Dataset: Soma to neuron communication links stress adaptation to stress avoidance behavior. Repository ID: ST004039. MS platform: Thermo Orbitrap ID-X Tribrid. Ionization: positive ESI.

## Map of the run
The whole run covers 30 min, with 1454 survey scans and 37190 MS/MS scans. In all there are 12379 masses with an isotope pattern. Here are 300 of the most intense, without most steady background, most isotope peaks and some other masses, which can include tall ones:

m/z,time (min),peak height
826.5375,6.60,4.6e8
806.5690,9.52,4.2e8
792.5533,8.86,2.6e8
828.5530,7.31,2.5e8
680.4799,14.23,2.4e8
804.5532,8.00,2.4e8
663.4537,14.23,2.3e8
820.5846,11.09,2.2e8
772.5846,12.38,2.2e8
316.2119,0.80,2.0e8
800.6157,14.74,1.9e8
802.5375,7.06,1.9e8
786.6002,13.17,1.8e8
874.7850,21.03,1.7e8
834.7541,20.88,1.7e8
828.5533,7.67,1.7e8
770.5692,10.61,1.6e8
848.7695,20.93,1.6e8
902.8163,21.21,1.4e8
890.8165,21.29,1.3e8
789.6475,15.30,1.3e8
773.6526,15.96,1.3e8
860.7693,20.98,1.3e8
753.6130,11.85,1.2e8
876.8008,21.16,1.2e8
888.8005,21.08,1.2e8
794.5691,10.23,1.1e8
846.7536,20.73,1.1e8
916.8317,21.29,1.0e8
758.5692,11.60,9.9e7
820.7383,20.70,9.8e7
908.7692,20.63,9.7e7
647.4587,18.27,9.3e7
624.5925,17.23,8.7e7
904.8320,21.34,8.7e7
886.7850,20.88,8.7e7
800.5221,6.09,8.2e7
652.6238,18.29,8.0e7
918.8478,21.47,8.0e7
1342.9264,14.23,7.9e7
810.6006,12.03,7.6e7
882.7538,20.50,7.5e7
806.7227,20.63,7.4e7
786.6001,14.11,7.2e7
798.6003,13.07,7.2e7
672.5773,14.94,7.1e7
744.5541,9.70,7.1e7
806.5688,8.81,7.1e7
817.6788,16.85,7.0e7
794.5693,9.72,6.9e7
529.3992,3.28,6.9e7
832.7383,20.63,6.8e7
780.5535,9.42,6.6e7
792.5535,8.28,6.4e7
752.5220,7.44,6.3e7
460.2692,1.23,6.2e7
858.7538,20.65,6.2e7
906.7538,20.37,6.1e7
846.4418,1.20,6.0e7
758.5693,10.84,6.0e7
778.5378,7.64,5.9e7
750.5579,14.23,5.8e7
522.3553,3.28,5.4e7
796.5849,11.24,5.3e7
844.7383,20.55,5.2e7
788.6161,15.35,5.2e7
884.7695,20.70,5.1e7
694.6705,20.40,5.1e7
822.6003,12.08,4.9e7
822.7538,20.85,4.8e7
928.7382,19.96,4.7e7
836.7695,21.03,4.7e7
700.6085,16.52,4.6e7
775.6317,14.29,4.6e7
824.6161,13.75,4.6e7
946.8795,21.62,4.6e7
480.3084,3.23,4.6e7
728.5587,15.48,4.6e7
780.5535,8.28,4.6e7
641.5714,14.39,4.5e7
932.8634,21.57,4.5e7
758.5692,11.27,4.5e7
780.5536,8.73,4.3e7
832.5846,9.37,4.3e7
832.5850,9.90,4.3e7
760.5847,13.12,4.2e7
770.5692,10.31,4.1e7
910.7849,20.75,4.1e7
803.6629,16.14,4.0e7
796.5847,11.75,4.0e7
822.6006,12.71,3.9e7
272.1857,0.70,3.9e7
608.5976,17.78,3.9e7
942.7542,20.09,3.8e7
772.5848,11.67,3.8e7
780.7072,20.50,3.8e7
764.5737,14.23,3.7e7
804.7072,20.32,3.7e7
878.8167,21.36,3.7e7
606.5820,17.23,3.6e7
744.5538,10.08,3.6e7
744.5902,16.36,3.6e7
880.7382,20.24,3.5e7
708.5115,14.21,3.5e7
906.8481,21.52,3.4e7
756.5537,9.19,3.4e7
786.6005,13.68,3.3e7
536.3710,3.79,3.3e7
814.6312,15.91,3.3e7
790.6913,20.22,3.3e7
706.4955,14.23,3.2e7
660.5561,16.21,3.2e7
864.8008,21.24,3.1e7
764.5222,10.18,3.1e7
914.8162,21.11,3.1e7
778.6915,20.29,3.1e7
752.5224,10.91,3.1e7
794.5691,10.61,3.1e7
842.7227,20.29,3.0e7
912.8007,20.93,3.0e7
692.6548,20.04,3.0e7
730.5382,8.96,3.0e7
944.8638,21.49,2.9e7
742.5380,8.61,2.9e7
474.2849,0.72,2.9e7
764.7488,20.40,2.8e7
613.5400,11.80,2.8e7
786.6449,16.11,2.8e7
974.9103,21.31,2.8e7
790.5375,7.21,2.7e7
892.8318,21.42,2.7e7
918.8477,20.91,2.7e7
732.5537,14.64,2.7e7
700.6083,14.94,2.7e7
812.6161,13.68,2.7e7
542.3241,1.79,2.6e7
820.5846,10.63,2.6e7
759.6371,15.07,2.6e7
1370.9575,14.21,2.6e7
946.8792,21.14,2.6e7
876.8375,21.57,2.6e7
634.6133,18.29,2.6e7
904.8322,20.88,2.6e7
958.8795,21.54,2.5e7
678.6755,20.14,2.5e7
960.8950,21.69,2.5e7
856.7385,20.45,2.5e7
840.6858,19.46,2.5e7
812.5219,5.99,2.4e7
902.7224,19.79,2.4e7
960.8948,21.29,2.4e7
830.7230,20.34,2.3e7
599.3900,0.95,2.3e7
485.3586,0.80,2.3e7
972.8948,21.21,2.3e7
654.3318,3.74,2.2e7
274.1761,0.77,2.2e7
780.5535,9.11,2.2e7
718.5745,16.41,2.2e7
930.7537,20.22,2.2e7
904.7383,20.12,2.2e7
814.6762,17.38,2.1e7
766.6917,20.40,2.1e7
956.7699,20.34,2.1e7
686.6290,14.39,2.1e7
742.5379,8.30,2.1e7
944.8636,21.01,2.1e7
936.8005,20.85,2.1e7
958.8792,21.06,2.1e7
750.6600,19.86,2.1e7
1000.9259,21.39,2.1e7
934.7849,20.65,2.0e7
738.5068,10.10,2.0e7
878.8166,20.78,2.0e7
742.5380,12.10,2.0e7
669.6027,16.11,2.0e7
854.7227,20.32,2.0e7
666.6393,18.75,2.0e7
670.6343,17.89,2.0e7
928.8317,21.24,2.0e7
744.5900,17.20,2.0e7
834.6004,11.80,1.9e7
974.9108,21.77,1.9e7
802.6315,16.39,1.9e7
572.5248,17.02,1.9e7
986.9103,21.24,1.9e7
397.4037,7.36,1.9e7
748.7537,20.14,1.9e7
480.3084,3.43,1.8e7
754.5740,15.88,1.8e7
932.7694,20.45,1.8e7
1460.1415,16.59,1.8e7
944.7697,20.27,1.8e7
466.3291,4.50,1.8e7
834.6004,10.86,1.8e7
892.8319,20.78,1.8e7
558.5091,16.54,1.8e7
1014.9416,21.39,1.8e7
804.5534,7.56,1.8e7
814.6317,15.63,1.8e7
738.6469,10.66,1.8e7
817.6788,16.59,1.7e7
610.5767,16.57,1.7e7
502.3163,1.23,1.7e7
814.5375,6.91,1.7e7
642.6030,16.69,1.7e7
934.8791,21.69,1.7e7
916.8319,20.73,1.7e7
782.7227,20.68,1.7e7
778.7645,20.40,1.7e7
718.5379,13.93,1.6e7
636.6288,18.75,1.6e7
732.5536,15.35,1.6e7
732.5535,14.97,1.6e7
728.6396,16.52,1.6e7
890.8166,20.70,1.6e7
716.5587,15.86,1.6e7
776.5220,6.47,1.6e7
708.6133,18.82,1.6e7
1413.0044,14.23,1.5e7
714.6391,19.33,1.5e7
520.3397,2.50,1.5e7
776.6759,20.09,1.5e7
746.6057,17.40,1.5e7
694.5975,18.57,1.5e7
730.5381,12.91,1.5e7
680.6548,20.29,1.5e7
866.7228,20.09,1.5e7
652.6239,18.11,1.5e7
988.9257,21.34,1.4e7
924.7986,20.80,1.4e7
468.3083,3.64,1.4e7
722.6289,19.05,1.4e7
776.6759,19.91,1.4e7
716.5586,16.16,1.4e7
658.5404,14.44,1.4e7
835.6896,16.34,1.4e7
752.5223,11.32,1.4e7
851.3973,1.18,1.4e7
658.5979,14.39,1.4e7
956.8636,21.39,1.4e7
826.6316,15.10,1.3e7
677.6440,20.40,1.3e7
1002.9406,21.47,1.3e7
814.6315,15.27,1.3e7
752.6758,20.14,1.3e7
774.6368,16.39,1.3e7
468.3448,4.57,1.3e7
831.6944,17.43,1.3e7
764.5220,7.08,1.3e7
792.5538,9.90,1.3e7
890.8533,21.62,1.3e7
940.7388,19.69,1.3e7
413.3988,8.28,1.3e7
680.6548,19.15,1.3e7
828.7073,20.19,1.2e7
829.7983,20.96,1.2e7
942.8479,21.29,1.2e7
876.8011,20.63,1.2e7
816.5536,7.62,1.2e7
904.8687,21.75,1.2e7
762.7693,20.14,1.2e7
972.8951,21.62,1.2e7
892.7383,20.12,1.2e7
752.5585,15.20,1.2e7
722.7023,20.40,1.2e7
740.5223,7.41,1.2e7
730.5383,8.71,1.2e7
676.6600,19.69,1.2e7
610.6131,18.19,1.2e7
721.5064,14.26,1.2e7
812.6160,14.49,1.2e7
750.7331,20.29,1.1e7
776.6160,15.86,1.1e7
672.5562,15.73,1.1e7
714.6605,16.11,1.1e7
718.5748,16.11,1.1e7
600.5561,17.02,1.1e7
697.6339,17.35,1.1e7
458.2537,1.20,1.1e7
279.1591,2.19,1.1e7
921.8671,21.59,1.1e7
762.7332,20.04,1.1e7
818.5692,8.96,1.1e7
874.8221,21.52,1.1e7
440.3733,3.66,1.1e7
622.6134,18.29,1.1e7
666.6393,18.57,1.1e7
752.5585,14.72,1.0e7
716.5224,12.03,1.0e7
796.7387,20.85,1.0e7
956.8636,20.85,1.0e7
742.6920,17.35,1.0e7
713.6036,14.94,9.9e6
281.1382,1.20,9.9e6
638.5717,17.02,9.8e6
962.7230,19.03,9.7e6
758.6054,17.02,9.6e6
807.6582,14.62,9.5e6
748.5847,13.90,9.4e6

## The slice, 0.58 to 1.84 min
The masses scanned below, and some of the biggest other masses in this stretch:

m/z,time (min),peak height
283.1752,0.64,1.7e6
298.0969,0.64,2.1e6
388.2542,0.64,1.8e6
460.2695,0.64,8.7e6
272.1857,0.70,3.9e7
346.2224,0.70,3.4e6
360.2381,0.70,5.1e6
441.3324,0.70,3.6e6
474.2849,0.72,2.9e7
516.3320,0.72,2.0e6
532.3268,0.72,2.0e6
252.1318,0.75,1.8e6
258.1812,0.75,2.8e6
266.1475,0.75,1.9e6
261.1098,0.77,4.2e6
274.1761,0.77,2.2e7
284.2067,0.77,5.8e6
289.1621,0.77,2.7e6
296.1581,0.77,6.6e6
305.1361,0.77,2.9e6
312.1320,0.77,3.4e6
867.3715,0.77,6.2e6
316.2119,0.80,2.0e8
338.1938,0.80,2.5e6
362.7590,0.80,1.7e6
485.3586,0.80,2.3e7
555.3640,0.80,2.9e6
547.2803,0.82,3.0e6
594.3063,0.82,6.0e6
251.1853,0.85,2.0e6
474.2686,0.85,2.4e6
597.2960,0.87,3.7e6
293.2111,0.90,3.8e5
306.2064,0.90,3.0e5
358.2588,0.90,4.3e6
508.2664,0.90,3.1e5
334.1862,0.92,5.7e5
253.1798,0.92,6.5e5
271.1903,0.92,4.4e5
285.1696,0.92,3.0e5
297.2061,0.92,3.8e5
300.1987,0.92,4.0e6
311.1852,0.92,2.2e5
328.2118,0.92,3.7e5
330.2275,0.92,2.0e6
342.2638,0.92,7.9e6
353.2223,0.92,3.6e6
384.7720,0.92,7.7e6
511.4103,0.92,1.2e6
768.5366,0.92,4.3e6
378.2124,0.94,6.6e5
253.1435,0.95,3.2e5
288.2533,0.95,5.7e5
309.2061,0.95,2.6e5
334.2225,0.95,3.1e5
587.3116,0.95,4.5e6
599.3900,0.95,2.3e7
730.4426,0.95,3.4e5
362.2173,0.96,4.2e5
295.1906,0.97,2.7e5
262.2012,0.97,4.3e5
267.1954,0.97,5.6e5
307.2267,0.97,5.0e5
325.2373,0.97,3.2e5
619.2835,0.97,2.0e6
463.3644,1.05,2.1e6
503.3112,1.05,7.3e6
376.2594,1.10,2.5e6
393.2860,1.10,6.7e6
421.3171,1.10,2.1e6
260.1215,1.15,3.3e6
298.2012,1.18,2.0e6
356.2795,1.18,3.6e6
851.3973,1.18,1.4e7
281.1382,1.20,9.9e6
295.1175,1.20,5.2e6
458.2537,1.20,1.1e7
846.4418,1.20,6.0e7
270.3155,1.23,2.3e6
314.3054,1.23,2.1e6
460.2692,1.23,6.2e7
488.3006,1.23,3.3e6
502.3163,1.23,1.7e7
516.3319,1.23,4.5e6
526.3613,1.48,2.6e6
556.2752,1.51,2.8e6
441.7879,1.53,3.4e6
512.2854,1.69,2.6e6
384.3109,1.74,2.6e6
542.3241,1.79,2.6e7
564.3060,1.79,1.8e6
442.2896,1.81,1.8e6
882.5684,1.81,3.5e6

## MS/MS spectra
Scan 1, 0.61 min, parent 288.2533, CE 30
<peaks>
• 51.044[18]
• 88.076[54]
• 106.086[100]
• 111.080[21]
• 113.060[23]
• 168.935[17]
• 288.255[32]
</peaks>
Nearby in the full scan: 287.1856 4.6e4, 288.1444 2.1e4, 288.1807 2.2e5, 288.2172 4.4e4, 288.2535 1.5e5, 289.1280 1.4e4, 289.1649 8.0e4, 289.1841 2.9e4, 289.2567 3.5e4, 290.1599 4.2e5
[M+H]+ of C16H33NO3; a weak lead is Lauryl diethanolamide, CCCCCCCCCCCC(=O)N(CCO)CCO or something close to it. The spectrum may be mixed.
Assigned peaks:
- 288.255 precursor
- 113.060 C6H9O2+
- 111.080 C7H11O+
- 106.086 C4H12NO2+
- 88.076 C4H10NO+

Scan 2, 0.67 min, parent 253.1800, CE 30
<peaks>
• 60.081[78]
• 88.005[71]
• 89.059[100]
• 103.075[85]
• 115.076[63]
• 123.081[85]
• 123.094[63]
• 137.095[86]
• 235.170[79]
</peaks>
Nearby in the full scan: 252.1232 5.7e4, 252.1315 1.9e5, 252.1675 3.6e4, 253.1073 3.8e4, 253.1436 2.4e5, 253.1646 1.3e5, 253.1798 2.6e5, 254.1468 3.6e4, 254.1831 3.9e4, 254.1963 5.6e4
Ion formula probably C15H25O3+. The spectrum may be mixed.
Candidates for C15H24O3 [M+H]+, with the chance of each:
- 16% CC12CCC3(OCCO3)C(C)(C)C1CCCC2=O
- 84% none of these
Assigned peaks:
- 235.170 C15H23O2+
- 137.095 C9H13O+
- 123.081 C8H11O+
- 115.076 C6H11O2+
- 103.075 C5H11O2+

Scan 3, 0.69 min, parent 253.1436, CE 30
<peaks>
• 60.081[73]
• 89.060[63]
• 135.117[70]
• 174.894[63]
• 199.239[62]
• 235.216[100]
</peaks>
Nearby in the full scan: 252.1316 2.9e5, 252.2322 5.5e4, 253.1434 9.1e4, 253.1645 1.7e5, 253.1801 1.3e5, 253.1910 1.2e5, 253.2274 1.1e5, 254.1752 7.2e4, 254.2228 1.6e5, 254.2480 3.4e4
Ion formula probably C14H21O4+. A better scan would help confirm this. The spectrum may be mixed.

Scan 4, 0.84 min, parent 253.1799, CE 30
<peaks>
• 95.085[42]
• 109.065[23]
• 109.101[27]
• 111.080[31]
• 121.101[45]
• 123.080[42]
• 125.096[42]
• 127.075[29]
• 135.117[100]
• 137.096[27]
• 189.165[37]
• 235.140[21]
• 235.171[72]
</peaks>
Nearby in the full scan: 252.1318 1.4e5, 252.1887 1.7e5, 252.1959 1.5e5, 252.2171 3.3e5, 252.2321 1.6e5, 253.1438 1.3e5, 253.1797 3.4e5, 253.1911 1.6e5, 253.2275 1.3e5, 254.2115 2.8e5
Precursor loses CH2O2 + H2O to 189.165. Fragments with one fitting formula: 137.096 C9H13O+, 135.117 C10H15+, 127.075 C7H11O2+, 125.096 C8H13O+, 123.080 C8H11O+, 111.080 C7H11O+, 109.101 C8H13+, 95.085 C7H11+. Formula: undetermined. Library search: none. The spectrum may be mixed.

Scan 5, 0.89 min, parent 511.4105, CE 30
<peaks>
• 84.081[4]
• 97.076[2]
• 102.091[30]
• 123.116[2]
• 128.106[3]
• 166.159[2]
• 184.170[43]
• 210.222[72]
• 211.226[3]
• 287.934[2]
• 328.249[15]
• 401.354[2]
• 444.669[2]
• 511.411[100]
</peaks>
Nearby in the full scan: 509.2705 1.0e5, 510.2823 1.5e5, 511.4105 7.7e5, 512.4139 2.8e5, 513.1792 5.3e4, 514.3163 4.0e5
Formula only (level 4): ion C29H55N2O5+; adduct uncertain.
Assigned peaks:
- 511.411 precursor
- 328.249 C18H34NO4+
- 210.222 C14H28N+
- 184.170 C11H22NO+
- 128.106 C7H14NO+
- 102.091 C5H12NO+
- 84.081 C5H10N+

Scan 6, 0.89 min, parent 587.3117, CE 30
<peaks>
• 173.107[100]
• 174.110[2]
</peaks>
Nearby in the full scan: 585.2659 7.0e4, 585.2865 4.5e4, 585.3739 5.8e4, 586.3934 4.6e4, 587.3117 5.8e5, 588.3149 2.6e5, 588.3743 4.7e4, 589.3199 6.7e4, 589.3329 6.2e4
Fragments with one fitting formula: 173.107 C11H13N2+. Tentative formulas, best first: C35H43N2O6+ 0.47. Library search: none.

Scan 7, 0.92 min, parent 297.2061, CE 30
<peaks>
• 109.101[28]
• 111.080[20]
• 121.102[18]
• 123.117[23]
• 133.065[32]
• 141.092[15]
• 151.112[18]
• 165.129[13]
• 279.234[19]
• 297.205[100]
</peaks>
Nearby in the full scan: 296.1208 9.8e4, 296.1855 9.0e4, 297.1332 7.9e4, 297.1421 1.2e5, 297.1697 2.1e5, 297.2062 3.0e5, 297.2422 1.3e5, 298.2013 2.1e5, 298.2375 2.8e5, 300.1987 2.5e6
Ion formula probably C17H29O4+. A better scan would help confirm this. The spectrum may be mixed.
Candidates for C17H28O4 [M+H]+, with the chance of each:
- 22% 10-Deoxymethynolide, CCC1OC(=O)C(C)C(O)C(C)CC(C)C(=O)C=CC1C
- 7% CC1CCC2C(C)C(C)OC3COC4(C)CCC1C32OO4
- 3% CCCC1C(=O)C(C(=O)OC)C(C(C)C)C(C(C)C)C1=O
- 68% none of these
Assigned peaks:
- 297.205 precursor
- 151.112 C10H15O+
- 141.092 C8H13O2+
- 133.065 C9H9O+
- 123.117 C9H15+
- 121.102 C9H13+
- 111.080 C7H11O+
- 109.101 C8H13+

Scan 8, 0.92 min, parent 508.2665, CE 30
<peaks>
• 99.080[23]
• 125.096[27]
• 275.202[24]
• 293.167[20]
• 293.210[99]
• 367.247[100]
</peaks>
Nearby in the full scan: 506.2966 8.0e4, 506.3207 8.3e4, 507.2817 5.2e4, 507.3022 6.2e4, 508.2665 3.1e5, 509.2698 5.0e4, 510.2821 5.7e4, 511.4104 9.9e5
Precursor loses C2H8NO4P to 367.247. Fragments with one fitting formula: 125.096 C8H13O+, 99.080 C6H11O+. Formula: undetermined. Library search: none.

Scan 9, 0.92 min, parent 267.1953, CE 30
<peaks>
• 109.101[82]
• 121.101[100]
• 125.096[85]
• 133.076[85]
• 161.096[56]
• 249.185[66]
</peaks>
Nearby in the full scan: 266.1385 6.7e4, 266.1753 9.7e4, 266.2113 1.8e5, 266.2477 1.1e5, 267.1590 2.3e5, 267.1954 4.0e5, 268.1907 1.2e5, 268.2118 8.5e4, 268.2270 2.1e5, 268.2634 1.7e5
Ion formula C16H27O3+; adduct and structure open.
Candidates for C16H26O3 [M+H]+, with the chance of each:
- 43% COC(=O)C=C(C)CCC=C(C)CCC1OC1(C)C
- 4% oct-7-enoyl oct-7-enoate, C=CCCCCCC(=O)OC(=O)CCCCCC=C
- 53% none of these
Assigned peaks:
- 249.185 C16H25O2+
- 125.096 C8H13O+
- 121.101 C9H13+
- 109.101 C8H13+

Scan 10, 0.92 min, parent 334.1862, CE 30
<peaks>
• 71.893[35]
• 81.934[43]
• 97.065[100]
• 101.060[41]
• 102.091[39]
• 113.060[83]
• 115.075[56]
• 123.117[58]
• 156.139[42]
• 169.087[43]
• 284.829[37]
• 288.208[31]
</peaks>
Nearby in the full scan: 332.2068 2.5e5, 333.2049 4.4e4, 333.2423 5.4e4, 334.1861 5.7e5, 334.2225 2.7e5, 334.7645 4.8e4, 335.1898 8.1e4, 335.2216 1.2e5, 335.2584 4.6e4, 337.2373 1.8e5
Ion formula C15H28NO7+; adduct and structure open. A better scan would help confirm this.
Assigned peaks:
- 123.117 C9H15+
- 115.075 C6H11O2+
- 113.060 C6H9O2+
- 101.060 C5H9O2+
- 97.065 C6H9O+

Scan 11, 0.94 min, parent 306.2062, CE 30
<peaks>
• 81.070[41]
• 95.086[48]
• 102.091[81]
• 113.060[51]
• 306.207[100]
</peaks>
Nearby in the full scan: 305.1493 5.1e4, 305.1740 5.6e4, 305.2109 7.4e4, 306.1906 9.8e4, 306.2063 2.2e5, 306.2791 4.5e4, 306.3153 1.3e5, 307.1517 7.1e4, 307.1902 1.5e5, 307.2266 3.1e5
Ion formula C18H28NO3+; adduct and structure open.
Assigned peaks:
- 306.207 precursor
- 113.060 C6H9O2+
- 102.091 C5H12NO+
- 95.086 C7H11+
- 81.070 C6H9+

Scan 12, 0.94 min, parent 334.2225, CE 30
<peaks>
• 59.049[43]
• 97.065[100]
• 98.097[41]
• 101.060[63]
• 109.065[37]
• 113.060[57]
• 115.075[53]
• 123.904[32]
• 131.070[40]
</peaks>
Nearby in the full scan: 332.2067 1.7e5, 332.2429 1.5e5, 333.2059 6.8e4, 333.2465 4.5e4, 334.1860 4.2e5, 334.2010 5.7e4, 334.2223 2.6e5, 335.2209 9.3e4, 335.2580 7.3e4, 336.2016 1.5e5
Ion formula C16H32NO6+; adduct and structure open.
Assigned peaks:
- 131.070 C6H11O3+
- 115.075 C6H11O2+
- 113.060 C6H9O2+
- 109.065 C7H9O+
- 101.060 C5H9O2+
- 97.065 C6H9O+
- 59.049 C3H7O+

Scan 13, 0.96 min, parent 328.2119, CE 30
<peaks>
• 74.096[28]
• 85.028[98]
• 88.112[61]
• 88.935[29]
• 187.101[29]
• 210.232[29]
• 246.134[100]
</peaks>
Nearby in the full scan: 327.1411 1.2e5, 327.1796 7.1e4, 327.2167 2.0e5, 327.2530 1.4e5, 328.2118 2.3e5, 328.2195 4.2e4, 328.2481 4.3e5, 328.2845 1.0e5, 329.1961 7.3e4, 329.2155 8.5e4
Ion formula probably C17H30NO5+. The spectrum may be mixed.
Assigned peaks:
- 246.134 C11H20NO5+
- 88.112 C5H14N+
- 85.028 C4H5O2+
- 74.096 C4H12N+

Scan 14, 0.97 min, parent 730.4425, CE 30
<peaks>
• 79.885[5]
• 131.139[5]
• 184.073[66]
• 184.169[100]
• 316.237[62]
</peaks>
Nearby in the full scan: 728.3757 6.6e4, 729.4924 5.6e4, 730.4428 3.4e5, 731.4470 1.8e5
The ion is best explained as C41H65NO8P+.
Assigned peaks:
- 184.169 C11H22NO+
- 184.073 C5H15NO4P+

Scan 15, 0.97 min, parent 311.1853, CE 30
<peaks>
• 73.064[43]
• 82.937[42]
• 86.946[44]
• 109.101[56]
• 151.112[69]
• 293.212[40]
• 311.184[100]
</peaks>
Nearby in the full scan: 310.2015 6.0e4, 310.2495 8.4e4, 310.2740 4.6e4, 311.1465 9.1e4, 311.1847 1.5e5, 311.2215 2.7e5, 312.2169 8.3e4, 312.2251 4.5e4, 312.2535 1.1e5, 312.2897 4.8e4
Ion formula probably C17H27O5+. This ion alone may not settle the call. The spectrum may be mixed.
Assigned peaks:
- 311.184 precursor
- 151.112 C10H15O+
- 109.101 C8H13+
- 73.064 C4H9O+

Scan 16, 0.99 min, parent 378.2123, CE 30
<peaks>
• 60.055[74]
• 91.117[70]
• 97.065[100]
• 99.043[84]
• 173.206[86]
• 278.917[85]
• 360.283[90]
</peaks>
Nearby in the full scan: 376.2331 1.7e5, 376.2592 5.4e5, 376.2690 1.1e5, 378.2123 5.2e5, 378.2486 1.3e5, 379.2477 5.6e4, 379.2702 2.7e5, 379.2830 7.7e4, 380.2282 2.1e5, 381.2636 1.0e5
Ion formula C17H32NO8+; adduct and structure open. A better scan would help confirm this.

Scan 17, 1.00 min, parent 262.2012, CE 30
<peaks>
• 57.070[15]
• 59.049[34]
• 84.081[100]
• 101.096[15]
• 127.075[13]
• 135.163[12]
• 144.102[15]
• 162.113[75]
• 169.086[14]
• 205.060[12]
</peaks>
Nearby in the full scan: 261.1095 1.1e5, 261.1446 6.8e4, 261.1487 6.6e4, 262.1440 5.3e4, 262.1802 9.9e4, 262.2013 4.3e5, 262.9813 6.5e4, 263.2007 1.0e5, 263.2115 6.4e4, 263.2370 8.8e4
Ion formula probably C13H28NO4+.
Assigned peaks:
- 162.113 C7H16NO3+
- 144.102 C7H14NO2+
- 127.075 C7H11O2+
- 101.096 C6H13O+
- 84.081 C5H10N+
- 59.049 C3H7O+
- 57.070 C4H9+

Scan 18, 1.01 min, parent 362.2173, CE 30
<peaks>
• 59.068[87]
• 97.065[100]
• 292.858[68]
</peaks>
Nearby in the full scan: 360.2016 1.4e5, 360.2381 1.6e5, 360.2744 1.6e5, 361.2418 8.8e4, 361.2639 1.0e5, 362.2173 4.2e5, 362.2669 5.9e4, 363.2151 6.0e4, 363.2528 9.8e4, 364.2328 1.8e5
Ion formula C17H32NO7+; adduct and structure open. A better scan would help confirm this.

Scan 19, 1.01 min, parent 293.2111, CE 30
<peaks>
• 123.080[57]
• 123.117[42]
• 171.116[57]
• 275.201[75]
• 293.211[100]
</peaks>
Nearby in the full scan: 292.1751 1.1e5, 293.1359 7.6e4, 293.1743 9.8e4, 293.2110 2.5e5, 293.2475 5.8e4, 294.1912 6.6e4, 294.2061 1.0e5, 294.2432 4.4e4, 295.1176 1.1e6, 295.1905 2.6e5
Ion formula C18H29O3+; adduct and structure open.
Assigned peaks:
- 293.211 precursor
- 275.201 C18H27O2+
- 123.117 C9H15+
- 123.080 C8H11O+

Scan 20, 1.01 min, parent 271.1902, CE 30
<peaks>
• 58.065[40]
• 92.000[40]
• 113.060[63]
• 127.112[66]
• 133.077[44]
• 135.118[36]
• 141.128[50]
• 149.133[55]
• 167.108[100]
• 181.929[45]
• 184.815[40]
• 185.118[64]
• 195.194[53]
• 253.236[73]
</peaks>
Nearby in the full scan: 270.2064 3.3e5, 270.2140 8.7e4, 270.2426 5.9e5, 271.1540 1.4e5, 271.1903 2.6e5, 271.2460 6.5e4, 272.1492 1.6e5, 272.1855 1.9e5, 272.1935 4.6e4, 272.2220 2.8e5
Ion formula probably C15H27O4+. A better scan would help confirm this.

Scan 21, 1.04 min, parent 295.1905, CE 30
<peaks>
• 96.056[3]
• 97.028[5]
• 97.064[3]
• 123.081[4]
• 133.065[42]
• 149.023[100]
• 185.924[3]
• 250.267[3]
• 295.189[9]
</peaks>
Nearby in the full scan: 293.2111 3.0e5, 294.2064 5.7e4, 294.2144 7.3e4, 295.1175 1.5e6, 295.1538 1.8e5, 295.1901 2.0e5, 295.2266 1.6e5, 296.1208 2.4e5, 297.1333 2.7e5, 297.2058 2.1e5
Ion formula probably C17H27O4+. A better scan would help confirm this. The spectrum may be mixed.
Assigned peaks:
- 295.189 precursor
- 149.023 C8H5O3+
- 133.065 C9H9O+
- 97.028 C5H5O2+

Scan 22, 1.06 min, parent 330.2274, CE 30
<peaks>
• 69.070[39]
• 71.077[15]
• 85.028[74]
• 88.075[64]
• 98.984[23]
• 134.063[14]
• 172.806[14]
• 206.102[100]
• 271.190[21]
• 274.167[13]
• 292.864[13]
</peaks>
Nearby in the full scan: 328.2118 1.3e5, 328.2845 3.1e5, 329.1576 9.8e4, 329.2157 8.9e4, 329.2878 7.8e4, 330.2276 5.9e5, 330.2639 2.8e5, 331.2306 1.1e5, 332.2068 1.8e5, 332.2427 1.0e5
Tentative formulas, best first: C17H32NO5+ 0.81. If C17H32NO5+: assigned product ions: 271.190 C15H27O4+, 206.102 C8H16NO5+, 88.075 C4H10NO+, 85.028 C4H5O2+, 69.070 C5H9+. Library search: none.

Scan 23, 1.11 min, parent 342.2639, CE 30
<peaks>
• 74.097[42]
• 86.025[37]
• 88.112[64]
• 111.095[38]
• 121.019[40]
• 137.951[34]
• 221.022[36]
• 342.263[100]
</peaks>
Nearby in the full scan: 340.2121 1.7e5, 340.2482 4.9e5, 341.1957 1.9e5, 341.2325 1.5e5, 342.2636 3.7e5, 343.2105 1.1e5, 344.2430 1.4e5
Ion formula C19H36NO4+; adduct and structure open. A better scan would help confirm this.

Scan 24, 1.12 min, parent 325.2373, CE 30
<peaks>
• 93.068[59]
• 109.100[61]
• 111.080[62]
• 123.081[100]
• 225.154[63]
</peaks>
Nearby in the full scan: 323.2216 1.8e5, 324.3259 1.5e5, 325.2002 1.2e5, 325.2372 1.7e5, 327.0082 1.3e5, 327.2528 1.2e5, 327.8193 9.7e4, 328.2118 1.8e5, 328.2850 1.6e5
Ion formula probably C19H33O4+.
Candidates for C19H32O4 [M+H]+, with the chance of each:
- 29% CC(C)=CCC(=O)C(C)CCCC1(C)OCC2(CO)CCC1O2
- 12% 4-hydroxy-6-(14-hydroxytetradecyl)-pyran-2-one, O=c1cc(O)cc(CCCCCCCCCCCCCCO)o1
- 59% none of these
Assigned peaks:
- 123.081 C8H11O+
- 111.080 C7H11O+
- 109.100 C8H13+

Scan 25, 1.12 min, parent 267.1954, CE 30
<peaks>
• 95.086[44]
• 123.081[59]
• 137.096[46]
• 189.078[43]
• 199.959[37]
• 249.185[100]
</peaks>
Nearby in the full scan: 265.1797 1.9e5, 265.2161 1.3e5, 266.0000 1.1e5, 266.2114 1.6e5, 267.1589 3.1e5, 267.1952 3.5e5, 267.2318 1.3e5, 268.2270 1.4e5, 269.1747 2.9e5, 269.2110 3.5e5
Ion formula probably C16H27O3+. The spectrum may be mixed.
Candidates for C16H26O3 [M+H]+, with the chance of each:
- 8% 5-Butyl-2-furanoctanoic acid, CCCCc1ccc(CCCCCCCC(=O)O)o1
- 3% 3,4-Dimethyl-5-propyl-2-furanheptanoic acid, CCCc1oc(CCCCCCC(=O)O)c(C)c1C
- 89% none of these
Assigned peaks:
- 249.185 C16H25O2+
- 137.096 C9H13O+
- 123.081 C8H11O+
- 95.086 C7H11+

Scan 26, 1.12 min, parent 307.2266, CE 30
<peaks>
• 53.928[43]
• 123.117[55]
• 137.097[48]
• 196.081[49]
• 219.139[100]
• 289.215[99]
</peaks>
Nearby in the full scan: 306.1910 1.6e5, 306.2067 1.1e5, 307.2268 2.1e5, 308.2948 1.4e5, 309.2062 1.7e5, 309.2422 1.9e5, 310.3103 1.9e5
Ion formula C19H31O3+; adduct and structure open. A better scan would help confirm this.
Assigned peaks:
- 289.215 C19H29O2+
- 137.097 C9H13O+
- 123.117 C9H15+

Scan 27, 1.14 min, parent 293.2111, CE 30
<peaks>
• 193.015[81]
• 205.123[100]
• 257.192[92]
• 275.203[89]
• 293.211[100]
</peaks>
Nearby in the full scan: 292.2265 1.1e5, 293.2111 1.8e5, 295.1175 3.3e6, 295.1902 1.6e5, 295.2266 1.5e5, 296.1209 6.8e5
Ion C18H29O3+, likely [M+H]+ of C18H28O3; structure open.

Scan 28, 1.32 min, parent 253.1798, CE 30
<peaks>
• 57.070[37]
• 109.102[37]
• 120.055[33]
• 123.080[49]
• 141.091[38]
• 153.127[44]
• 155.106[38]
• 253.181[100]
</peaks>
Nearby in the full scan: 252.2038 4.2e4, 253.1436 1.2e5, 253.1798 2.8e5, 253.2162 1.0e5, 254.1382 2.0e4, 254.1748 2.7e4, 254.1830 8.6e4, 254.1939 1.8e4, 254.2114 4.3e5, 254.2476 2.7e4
Ion formula C15H25O3+; adduct and structure open.
Candidates for C15H24O3 [M+H]+, with the chance of each:
- 8% CCC(C)C(=O)OCC(=O)C1(C)CC=CC1(C)C
- 3% CC(C)CC(=O)OCC(=O)C1(C)CC=CC1(C)C
- 3% VLP T, CCC(C)CCCCc1cc(OC)c(C)c(=O)o1
- 86% none of these
Assigned peaks:
- 253.181 precursor
- 155.106 C9H15O2+
- 153.127 C10H17O+
- 141.091 C8H13O2+
- 123.080 C8H11O+
- 109.102 C8H13+
- 57.070 C4H9+

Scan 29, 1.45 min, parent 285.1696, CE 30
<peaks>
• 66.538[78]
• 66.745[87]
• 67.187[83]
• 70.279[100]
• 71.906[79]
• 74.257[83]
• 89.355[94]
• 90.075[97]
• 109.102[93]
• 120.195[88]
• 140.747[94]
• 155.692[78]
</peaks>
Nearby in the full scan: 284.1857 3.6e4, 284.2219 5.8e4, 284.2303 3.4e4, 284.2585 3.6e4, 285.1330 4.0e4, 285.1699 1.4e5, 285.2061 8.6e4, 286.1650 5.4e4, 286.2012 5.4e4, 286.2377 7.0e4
Ion formula probably C15H25O5+. This ion alone may not settle the call. Some main peaks are unassigned, so the spectrum may be mixed. The spectrum may be mixed.

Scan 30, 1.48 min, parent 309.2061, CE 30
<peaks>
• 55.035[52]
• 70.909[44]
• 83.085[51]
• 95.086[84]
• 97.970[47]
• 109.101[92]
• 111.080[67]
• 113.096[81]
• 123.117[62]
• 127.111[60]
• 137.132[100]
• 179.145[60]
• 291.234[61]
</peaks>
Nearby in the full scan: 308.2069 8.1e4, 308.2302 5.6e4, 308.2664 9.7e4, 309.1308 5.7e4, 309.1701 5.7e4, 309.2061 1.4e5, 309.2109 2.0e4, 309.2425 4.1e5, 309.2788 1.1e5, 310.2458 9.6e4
Ion formula probably C18H29O4+. The spectrum may be mixed.
Candidates for C18H28O4 [M+H]+, with the chance of each:
- 17% 4-hydroxy-6-(4-methyl-2-oxododecyl)pyran-2-one, CCCCCCCCC(C)CC(=O)Cc1cc(O)cc(=O)o1
- 12% 4-hydroxy-6-(2-oxotridecyl)pyran-2-one, CCCCCCCCCCCC(=O)Cc1cc(O)cc(=O)o1
- 5% COC(=O)C(C=C(C)CCC1=C(C)CCCC1(C)C)C(=O)O
- 66% none of these
Assigned peaks:
- 137.132 C10H17+
- 127.111 C8H15O+
- 123.117 C9H15+
- 113.096 C7H13O+
- 111.080 C7H11O+
- 109.101 C8H13+
- 95.086 C7H11+
- 83.085 C6H11+

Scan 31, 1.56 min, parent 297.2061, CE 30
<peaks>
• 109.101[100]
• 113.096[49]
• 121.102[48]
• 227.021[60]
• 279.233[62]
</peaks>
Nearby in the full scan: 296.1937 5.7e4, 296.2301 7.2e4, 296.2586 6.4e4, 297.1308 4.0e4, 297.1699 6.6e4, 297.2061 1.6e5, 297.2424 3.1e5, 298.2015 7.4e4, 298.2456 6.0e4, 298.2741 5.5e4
Ion formula probably C17H29O4+. A better scan would help confirm this. The spectrum may be mixed.
Candidates for C17H28O4 [M+H]+, with the chance of each:
- 6% 10-Deoxymethynolide, CCC1OC(=O)C(C)C(O)C(C)CC(C)C(=O)C=CC1C
- 3% CCC(C)C(=O)OCC(C)=CCCC(C)=CCOC(C)=O
- 3% CCOC(=O)C(C)C(=O)CC(O)CC1CC=C(C)C1(C)C
- 88% none of these
Assigned peaks:
- 121.102 C9H13+
- 113.096 C7H13O+
- 109.101 C8H13+

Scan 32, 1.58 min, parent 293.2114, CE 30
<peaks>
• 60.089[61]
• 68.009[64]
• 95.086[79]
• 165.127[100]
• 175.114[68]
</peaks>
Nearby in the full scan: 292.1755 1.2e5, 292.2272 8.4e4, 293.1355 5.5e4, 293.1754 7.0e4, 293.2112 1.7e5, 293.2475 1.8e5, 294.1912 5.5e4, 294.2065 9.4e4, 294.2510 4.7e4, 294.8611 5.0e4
Ion formula probably C18H29O3+. A better scan would help confirm this. The spectrum may be mixed.

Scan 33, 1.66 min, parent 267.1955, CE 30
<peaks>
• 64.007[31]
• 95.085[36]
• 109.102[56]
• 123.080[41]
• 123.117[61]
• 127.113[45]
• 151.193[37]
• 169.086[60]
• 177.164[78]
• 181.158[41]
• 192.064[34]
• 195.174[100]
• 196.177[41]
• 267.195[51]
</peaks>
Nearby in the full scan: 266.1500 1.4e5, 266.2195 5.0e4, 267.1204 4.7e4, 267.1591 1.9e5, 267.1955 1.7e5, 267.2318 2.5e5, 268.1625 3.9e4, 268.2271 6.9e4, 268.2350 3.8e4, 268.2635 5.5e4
Ion formula probably C16H27O3+. The spectrum may be mixed.
Assigned peaks:
- 267.195 precursor
- 195.174 C13H23O+
- 181.158 C12H21O+
- 177.164 C13H21+
- 169.086 C9H13O3+
- 123.117 C9H15+
- 123.080 C8H11O+
- 109.102 C8H13+
- 95.085 C7H11+

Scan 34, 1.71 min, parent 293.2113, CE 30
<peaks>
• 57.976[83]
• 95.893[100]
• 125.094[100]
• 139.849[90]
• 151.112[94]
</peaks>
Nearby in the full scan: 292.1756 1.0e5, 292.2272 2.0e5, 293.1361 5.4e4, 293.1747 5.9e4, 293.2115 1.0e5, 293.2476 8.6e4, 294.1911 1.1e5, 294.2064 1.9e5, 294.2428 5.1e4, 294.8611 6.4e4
Ion formula probably C18H29O3+. A better scan would help confirm this. Some main peaks are unassigned, so the spectrum may be mixed. The spectrum may be mixed.

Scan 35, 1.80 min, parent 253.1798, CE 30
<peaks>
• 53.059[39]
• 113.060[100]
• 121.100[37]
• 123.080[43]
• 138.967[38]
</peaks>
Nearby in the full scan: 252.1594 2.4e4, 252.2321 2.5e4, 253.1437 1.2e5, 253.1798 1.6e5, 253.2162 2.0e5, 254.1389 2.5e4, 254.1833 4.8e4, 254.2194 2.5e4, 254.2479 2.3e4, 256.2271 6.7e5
Ion formula C15H25O3+; adduct and structure open.
Candidates for C15H24O3 [M+H]+, with the chance of each:
- 34% C=C(CC1(C)C(=O)CCC1C(C)C)C(=O)OCC
- 66% none of these
Assigned peaks:
- 123.080 C8H11O+
- 113.060 C6H9O2+

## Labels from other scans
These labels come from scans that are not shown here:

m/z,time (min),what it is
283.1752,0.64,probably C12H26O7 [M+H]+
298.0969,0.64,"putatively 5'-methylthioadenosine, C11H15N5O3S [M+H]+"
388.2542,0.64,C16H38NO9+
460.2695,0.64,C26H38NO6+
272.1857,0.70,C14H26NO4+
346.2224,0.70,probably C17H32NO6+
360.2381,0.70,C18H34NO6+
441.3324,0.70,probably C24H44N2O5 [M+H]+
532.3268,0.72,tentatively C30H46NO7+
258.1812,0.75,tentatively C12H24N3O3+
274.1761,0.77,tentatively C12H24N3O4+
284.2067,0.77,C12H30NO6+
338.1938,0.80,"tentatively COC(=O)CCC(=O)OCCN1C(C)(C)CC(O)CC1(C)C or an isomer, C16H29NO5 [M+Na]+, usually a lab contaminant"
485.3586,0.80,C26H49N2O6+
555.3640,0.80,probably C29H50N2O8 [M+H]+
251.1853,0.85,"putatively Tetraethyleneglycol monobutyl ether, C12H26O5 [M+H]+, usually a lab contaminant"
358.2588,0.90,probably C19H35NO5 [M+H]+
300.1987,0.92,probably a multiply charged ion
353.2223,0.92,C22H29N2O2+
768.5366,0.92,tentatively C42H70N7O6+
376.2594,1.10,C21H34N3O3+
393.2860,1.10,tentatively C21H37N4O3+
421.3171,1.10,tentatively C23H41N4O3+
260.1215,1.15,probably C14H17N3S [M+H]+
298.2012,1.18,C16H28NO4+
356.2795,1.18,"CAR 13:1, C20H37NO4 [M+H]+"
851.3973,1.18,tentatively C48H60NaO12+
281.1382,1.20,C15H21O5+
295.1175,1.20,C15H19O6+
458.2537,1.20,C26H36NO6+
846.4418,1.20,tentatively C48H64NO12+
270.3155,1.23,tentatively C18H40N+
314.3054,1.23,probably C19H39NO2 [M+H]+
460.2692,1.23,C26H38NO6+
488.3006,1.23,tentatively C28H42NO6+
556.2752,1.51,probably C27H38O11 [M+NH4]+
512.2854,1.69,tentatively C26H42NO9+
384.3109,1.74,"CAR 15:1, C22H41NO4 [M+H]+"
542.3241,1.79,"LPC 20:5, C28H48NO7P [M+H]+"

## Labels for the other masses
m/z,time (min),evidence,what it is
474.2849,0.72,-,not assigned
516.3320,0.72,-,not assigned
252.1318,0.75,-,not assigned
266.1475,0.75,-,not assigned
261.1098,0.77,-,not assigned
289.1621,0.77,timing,probably [M+Na]+ of the molecule that gives 284.2067 (C12H26O6)
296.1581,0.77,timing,probably [M+Na]+ of the molecule that gives 274.1761 (tentatively C12H23N3O4)
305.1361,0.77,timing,probably [M+K]+ of the molecule that gives 284.2067 (C12H26O6)
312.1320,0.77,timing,probably [M+K]+ of the molecule that gives 274.1761 (tentatively C12H23N3O4)
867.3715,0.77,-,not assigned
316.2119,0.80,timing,"probably [M+H]+ of the molecule that gives 338.1938 (tentatively COC(=O)CCC(=O)OCCN1C(C)(C)CC(O)CC1(C)C or an isomer), usually a lab contaminant"
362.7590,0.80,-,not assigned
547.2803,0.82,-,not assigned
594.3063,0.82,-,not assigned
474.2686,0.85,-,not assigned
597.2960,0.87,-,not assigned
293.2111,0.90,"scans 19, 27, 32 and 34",probably C18H28O3 [M+H]+
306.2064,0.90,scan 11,C18H28NO3+
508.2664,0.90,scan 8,not assigned
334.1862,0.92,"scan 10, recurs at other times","probably C15H28NO7+ (perhaps background, or a peak's tail)"
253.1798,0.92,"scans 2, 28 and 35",tentatively C15H25O3+ (the spectrum may be mixed)
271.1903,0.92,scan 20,tentatively C15H27O4+
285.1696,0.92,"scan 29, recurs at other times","tentatively C15H25O5+ (the spectrum may be mixed) (perhaps background, or a peak's tail)"
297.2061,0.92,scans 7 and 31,tentatively C17H29O4+ (the spectrum may be mixed)
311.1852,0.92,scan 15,tentatively C17H27O5+ (the spectrum may be mixed)
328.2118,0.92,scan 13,tentatively C17H30NO5+ (the spectrum may be mixed)
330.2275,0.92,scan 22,not assigned
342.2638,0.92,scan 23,probably C19H36NO4+
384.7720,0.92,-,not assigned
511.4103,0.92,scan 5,C29H55N2O5+
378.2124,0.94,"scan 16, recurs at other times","probably C17H32NO8+ (perhaps background, or a peak's tail)"
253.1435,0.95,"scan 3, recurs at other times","tentatively C14H21O4+ (the spectrum may be mixed) (perhaps background, or a peak's tail)"
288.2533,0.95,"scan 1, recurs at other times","tentatively Lauryl diethanolamide or an isomer, C16H33NO3 [M+H]+ (the spectrum may be mixed), usually a lab contaminant (perhaps background, or a peak's tail)"
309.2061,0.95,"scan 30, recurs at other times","tentatively C18H29O4+ (the spectrum may be mixed) (perhaps background, or a peak's tail)"
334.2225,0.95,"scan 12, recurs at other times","C16H32NO6+ (perhaps background, or a peak's tail)"
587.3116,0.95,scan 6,not assigned
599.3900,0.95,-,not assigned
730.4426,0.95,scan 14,C41H65NO8P+
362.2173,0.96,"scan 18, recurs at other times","probably C17H32NO7+ (perhaps background, or a peak's tail)"
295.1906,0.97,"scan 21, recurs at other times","tentatively C17H27O4+ (the spectrum may be mixed) (perhaps background, or a peak's tail)"
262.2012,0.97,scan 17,tentatively C13H28NO4+
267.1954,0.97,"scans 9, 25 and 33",C16H27O3+
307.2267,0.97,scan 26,probably C19H31O3+
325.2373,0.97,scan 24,tentatively C19H33O4+
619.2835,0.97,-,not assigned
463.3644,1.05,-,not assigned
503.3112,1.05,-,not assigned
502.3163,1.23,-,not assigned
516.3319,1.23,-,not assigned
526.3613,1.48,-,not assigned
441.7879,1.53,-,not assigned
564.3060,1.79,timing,probably [M+Na]+ of the molecule that gives 542.3241 (LPC 20:5)
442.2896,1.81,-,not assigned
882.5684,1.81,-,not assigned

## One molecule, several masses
- At 0.77 min, 3 masses probably come from one molecule, C12H23N3O4: 274.1761 [M+H]+, 296.1581 [M+Na]+ and 312.1320 [M+K]+.
- At 0.77 min, 3 masses probably come from one molecule, C12H26O6: 284.2067 [M+NH4]+, 289.1621 [M+Na]+ and 305.1361 [M+K]+.
- At 0.80 min, 2 masses probably come from one molecule, tentatively COC(=O)CCC(=O)OCCN1C(C)(C)CC(O)CC1(C)C or an isomer (C16H29NO5), usually a lab contaminant: 338.1938 [M+Na]+ and 316.2119 [M+H]+.
- At 1.79 min, 2 masses probably come from one molecule, LPC 20:5 (C28H48NO7P): 542.3241 [M+H]+ and 564.3060 [M+Na]+.